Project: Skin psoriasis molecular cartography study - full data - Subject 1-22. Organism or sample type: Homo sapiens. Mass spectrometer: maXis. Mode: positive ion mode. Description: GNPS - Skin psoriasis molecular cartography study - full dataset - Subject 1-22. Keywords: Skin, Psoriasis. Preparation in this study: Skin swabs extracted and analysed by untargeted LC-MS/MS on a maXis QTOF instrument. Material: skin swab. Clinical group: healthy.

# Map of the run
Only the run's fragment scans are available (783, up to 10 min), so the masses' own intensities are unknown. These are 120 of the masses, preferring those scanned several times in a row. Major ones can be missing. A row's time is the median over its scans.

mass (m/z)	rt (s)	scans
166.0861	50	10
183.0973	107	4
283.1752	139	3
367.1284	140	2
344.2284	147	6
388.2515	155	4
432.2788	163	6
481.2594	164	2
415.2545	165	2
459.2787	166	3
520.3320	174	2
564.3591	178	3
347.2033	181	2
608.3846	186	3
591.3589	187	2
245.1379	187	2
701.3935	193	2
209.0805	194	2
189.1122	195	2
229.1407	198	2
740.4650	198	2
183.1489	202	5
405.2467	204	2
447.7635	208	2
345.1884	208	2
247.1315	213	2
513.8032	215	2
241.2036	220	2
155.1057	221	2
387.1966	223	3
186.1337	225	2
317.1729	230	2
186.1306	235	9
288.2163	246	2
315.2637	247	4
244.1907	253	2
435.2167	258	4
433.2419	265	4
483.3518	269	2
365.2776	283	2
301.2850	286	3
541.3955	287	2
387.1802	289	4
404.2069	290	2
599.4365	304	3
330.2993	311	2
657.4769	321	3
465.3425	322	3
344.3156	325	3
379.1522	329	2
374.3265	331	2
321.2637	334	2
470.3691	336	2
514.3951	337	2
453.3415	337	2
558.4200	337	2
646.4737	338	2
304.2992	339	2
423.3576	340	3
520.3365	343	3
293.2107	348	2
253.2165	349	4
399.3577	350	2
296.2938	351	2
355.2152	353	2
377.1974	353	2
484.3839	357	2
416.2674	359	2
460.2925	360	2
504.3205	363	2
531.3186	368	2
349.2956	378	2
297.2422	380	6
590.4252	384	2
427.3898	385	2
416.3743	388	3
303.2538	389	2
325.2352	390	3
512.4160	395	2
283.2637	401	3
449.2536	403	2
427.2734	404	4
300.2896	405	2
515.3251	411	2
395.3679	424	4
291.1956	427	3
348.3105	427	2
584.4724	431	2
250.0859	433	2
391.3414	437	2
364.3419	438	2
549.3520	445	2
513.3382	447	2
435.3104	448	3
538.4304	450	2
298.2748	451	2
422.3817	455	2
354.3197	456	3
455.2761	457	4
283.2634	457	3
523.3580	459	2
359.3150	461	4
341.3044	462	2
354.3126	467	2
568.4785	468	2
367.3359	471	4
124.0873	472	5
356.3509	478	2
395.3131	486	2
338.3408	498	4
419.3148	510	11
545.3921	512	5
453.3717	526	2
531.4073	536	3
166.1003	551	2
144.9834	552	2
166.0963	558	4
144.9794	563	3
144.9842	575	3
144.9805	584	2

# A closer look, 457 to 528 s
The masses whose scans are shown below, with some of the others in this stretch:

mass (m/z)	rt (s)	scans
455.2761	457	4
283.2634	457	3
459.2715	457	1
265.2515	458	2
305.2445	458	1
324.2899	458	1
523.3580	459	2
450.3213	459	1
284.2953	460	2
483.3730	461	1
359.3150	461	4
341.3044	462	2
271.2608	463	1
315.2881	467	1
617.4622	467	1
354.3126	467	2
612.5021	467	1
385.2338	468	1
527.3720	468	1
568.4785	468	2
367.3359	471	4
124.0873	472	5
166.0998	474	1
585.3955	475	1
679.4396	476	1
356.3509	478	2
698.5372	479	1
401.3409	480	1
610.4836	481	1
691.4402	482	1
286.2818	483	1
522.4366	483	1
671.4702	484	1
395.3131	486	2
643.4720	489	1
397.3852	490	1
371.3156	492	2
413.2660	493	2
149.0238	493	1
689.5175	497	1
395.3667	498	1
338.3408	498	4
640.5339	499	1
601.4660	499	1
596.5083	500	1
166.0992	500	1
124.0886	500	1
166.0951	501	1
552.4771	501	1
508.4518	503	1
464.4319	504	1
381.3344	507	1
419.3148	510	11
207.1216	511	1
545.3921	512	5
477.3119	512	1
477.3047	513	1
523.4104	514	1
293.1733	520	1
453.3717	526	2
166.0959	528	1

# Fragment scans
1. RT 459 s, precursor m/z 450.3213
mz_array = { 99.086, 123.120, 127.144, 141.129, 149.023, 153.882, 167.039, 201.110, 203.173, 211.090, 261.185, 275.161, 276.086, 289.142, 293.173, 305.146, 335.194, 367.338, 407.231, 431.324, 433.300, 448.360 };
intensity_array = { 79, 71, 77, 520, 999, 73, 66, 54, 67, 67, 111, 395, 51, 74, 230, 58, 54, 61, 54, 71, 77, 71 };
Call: Composition C26H44NO5+; not identified further. Class: Benzene and substituted derivatives.
Peak formulas, by exact mass:
149.023 C8H5O3+
261.185 C17H25O2+
293.173 C17H25O4+

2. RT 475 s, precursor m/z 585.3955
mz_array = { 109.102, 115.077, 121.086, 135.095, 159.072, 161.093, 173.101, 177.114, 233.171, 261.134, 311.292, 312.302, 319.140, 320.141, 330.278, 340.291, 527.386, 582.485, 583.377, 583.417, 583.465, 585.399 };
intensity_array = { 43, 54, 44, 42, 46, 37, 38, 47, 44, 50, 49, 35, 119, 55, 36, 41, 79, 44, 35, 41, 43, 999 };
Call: Low-mass fragments fit 121.086 C5H13O3+, 109.102 C8H13+.

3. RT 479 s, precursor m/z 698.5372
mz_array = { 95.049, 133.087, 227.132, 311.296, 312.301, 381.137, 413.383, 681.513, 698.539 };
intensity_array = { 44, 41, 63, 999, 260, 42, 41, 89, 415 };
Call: Tentatively CCCCCCCCCCCCCCCCCC(=O)OCCOCCOCCOCCOCCOCCOCCOCCOCCO or a related isomer (C36H72O11, [M+NH4]+). This scan alone may not settle the call.
Peak formulas, by exact mass:
95.049 C6H7O+
311.296 C20H39O2+
681.513 C36H73O11+ loss of NH3
698.539 C36H76NO11+ (precursor)

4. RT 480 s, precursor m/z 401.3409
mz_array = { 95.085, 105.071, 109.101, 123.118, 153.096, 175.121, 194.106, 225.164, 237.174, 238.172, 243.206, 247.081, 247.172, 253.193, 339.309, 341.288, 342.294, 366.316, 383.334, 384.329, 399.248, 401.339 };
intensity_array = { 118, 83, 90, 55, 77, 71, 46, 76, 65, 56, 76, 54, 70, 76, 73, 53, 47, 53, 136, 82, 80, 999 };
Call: Composition C27H45O2+; not identified further.

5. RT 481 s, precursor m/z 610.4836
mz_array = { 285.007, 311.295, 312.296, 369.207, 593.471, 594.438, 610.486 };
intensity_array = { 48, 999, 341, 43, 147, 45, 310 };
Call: Likely formula C32H64O9 ([M+NH4]+, ion C32H68NO9+).
Possible structures for C32H64O9 [M+NH4]+ (probability):
CCCCCCCCCCCCCCCCCC(=O)OCCOCCOCCOCCOCCOCCOCCO, p=0.57
other, p=0.43
Peak formulas, by exact mass:
311.295 C20H39O2+
610.486 C32H68NO9+ (precursor)

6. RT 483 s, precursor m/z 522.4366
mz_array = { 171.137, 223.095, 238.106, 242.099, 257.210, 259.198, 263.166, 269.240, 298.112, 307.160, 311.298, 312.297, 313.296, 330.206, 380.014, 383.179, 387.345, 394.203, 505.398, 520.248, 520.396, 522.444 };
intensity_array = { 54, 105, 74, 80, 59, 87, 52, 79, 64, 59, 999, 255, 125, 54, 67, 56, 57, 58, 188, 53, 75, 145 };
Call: Composition C28H60NO7+; not identified further. This scan alone may not settle the call.

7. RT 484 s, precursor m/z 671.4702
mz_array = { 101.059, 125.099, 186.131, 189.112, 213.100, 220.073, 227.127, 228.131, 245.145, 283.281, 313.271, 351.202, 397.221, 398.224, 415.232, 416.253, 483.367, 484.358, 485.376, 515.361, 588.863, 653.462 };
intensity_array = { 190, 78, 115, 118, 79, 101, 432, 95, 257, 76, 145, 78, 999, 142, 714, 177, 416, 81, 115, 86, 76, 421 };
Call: Best ion formula, uncertain: C37H67O10+.
Peak formulas, by exact mass:
101.059 C5H9O2+
189.112 C9H17O4+
220.073 C12H12O4+•
227.127 C12H19O4+
313.271 C19H37O3+
351.202 C16H31O8+
397.221 C21H33O7+
415.232 C21H35O8+
483.367 C28H51O6+
515.361 C28H51O8+
653.462 C37H65O9+ loss of H2O

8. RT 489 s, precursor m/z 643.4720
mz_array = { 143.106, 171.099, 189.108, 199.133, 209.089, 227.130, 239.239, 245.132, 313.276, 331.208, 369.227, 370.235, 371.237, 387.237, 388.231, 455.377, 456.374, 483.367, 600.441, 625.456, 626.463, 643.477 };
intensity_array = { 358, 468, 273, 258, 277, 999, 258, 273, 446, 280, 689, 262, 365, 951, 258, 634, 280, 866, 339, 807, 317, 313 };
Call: Best ion formula, uncertain: C36H67O9+. This scan alone may not settle the call.

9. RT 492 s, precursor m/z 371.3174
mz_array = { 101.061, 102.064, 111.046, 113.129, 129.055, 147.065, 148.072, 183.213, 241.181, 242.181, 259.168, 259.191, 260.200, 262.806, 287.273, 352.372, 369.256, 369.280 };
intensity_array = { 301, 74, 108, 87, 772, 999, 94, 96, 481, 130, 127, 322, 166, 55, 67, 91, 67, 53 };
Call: Composition C22H43O4+; not identified further. This scan alone may not settle the call.
Peak formulas, by exact mass:
129.055 C6H9O3+
147.065 C6H11O4+
241.181 C14H25O3+
259.191 C14H27O4+
287.273 C21H35+

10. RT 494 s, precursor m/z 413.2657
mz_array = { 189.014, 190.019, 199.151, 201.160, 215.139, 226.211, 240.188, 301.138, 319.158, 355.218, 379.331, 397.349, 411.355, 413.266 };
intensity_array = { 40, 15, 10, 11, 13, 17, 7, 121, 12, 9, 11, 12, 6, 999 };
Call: Tentatively Dioctyl Phthalate, CCCCCCCCOC(=O)c1ccccc1C(=O)OCCCCCCCC or a related isomer (C24H38O4, [M+Na]+).
Possible structures for C24H38O4 [M+Na]+ (probability):
Dioctyl Phthalate, CCCCCCCCOC(=O)c1ccccc1C(=O)OCCCCCCCC, p=0.39
Diisooctyl phthalate, CC(C)CCCCCOC(=O)c1ccccc1C(=O)OCCCCCC(C)C, p=0.07
CCCCCCC(C)OC(=O)c1ccccc1C(=O)OC(C)CCCCCC, p=0.04
other, p=0.50
Peak formulas, by exact mass:
215.139 C13H20NaO+
301.138 C16H22NaO4+
413.266 C24H38NaO4+ (precursor)

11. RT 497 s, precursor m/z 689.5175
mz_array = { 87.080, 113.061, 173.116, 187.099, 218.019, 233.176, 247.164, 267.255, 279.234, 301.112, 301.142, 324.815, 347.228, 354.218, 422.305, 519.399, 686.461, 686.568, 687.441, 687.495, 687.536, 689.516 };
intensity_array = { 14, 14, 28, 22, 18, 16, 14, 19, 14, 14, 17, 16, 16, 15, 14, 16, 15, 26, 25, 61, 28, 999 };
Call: Best ion formula, uncertain: C36H74NaO10+. This ion alone may not settle the call.

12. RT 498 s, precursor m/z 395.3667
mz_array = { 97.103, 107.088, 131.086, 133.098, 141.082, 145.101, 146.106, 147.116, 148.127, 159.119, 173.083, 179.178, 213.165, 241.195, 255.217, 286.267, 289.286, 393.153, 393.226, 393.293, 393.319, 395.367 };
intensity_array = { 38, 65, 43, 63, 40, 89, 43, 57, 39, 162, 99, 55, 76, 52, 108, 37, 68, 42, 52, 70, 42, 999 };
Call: Best ion formula, uncertain: C29H47+. This scan alone may not settle the call.

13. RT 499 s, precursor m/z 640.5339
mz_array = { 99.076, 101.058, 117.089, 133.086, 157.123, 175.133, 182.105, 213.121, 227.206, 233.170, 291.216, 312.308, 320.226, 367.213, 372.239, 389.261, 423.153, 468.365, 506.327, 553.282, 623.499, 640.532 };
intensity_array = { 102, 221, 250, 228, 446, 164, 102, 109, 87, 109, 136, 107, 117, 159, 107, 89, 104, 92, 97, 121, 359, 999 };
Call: Best ion formula, uncertain: C34H74NO9+. This scan alone may not settle the call.

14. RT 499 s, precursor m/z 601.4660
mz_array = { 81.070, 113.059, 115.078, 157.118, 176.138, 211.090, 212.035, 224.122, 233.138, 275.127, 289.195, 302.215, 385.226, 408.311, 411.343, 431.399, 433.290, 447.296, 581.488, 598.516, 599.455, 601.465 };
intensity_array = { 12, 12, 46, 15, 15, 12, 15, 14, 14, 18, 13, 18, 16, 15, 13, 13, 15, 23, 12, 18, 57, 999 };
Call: Best ion formula, uncertain: C32H66NaO8+. This ion alone may not settle the call.

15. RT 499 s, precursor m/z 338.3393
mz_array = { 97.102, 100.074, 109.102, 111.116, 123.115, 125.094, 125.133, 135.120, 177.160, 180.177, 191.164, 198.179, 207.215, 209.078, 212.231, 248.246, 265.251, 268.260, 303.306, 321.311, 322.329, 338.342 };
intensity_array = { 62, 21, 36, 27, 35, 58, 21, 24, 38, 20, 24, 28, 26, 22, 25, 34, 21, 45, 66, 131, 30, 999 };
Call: Best ion formula, uncertain: C22H44NO+.

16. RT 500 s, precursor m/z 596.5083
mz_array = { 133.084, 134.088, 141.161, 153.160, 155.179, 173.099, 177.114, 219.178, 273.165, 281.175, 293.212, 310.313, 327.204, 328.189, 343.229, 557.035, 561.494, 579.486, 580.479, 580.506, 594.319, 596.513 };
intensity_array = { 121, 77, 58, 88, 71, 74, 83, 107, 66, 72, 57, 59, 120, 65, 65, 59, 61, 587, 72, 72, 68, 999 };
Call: Best ion formula, uncertain: C32H70NO8+.

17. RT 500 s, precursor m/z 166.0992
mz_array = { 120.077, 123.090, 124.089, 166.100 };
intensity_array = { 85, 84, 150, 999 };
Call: Best ion formula, uncertain: C6H17NO2P+. This scan alone may not settle the call.

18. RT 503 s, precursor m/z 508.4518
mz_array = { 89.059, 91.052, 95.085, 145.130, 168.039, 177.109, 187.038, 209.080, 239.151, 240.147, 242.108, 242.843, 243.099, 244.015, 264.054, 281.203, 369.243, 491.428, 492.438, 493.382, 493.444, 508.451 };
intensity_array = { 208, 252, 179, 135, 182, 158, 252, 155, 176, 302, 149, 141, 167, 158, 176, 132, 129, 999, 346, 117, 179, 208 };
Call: Losses from the precursor: NH3 to 491.428. Low-mass fragments fit 95.085 C7H11+, 89.059 C4H9O2+. Possible markers: 89.059 (polyethylene glycol unit).

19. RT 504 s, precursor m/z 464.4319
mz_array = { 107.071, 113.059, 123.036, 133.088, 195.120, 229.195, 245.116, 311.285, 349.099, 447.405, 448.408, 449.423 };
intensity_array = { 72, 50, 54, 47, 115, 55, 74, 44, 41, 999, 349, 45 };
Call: Likely formula C26H54O5 ([M+NH4]+, ion C26H58NO5+). This scan alone may not settle the call.
Possible structures for C26H54O5 [M+NH4]+ (probability):
2-[2-[2-(2-octadecoxyethoxy)ethoxy]ethoxy]ethanol, CCCCCCCCCCCCCCCCCCOCCOCCOCCOCCO, p=0.31
other, p=0.69
Peak formulas, by exact mass:
107.071 C4H11O3+
113.059 C6H9O2+
229.195 C17H25+
447.405 C26H55O5+ loss of NH3

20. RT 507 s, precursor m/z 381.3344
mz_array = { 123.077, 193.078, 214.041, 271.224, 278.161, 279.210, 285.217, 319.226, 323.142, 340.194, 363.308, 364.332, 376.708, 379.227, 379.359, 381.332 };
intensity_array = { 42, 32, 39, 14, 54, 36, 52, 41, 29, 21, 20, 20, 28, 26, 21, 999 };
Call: Composition C22H46NaO3+; not identified further. This ion alone may not settle the call.

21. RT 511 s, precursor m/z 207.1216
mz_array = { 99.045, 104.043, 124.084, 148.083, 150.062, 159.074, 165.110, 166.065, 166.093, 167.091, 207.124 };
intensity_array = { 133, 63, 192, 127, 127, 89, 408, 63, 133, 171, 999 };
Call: Losses from the precursor: C2H2O to 165.110.

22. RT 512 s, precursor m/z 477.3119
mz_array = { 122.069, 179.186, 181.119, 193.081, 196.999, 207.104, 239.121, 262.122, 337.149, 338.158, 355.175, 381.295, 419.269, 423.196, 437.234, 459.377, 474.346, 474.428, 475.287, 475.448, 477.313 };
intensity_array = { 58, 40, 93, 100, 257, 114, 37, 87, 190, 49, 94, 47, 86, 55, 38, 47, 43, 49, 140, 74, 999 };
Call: Best ion formula, uncertain: C26H47NaO4P+.

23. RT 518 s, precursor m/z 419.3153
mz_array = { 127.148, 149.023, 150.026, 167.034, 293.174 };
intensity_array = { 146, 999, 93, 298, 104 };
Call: Likely Diisononyl phthalate, CC(C)CCCCCCOC(=O)c1ccccc1C(=O)OCCCCCCC(C)C or a close isomer (C26H42O4, [M+H]+).
Peak formulas, by exact mass:
127.148 C9H19+
149.023 C8H5O3+
167.034 C8H7O4+
293.174 C17H25O4+

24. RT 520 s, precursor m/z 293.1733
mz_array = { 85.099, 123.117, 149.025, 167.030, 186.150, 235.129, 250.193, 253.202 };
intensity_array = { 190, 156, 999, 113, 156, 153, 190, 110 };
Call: Best ion formula, uncertain: C17H25O4+. This scan alone may not settle the call.

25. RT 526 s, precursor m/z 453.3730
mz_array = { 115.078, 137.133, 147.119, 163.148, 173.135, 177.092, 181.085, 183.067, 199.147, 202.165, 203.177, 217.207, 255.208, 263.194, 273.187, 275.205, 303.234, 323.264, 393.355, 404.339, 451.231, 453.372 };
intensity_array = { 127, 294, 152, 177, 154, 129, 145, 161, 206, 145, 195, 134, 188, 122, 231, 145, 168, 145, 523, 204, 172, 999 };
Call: Composition C31H49O2+; not identified further. This scan alone may not settle the call. Much of the strong signal is not assigned to this ion.

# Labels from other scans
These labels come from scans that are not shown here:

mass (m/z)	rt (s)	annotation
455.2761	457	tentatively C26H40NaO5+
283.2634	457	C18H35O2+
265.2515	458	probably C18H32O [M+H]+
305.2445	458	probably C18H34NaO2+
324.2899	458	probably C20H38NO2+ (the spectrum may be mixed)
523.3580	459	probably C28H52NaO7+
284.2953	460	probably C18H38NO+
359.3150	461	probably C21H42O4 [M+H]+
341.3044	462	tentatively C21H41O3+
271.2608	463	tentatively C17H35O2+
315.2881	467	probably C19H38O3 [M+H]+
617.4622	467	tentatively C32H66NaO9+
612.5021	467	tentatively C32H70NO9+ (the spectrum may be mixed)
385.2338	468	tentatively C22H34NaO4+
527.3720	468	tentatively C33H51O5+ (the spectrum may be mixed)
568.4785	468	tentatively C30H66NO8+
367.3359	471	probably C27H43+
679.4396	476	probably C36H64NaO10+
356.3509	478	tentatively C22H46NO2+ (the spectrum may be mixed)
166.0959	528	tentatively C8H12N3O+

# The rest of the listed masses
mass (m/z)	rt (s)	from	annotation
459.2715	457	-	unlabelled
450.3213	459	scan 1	C26H44NO5+
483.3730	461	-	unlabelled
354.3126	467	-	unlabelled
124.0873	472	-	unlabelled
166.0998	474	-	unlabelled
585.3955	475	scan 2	unlabelled
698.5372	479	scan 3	tentatively CCCCCCCCCCCCCCCCCC(=O)OCCOCCOCCOCCOCCOCCOCCOCCOCCO or an isomer, C36H72O11 [M+NH4]+, usually a lab contaminant
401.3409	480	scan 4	probably C27H45O2+
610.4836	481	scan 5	probably C32H64O9 [M+NH4]+
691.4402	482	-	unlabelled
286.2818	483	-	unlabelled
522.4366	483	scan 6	probably C28H60NO7+
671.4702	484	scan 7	tentatively C37H67O10+
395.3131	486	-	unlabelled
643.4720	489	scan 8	tentatively C36H67O9+
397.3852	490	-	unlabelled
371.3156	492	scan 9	probably C22H43O4+
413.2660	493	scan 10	tentatively Dioctyl Phthalate or an isomer, C24H38O4 [M+Na]+, usually a lab contaminant
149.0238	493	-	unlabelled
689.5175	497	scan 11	tentatively C36H74NaO10+
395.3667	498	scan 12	tentatively C29H47+
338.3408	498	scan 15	tentatively C22H44NO+
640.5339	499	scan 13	tentatively C34H74NO9+
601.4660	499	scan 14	tentatively C32H66NaO8+
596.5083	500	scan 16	tentatively C32H70NO8+
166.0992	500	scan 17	tentatively C6H17NO2P+
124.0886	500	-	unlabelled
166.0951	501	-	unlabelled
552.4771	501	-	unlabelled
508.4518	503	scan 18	unlabelled
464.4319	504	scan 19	probably C26H54O5 [M+NH4]+
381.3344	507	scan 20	probably C22H46NaO3+
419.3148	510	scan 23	likely Diisononyl phthalate or an isomer, C26H42O4 [M+H]+, usually a lab contaminant
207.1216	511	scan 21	unlabelled
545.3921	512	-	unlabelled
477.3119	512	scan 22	tentatively C26H47NaO4P+
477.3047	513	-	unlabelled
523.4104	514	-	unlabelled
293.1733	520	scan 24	tentatively C17H25O4+
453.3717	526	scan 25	probably C31H49O2+ (the spectrum may be mixed)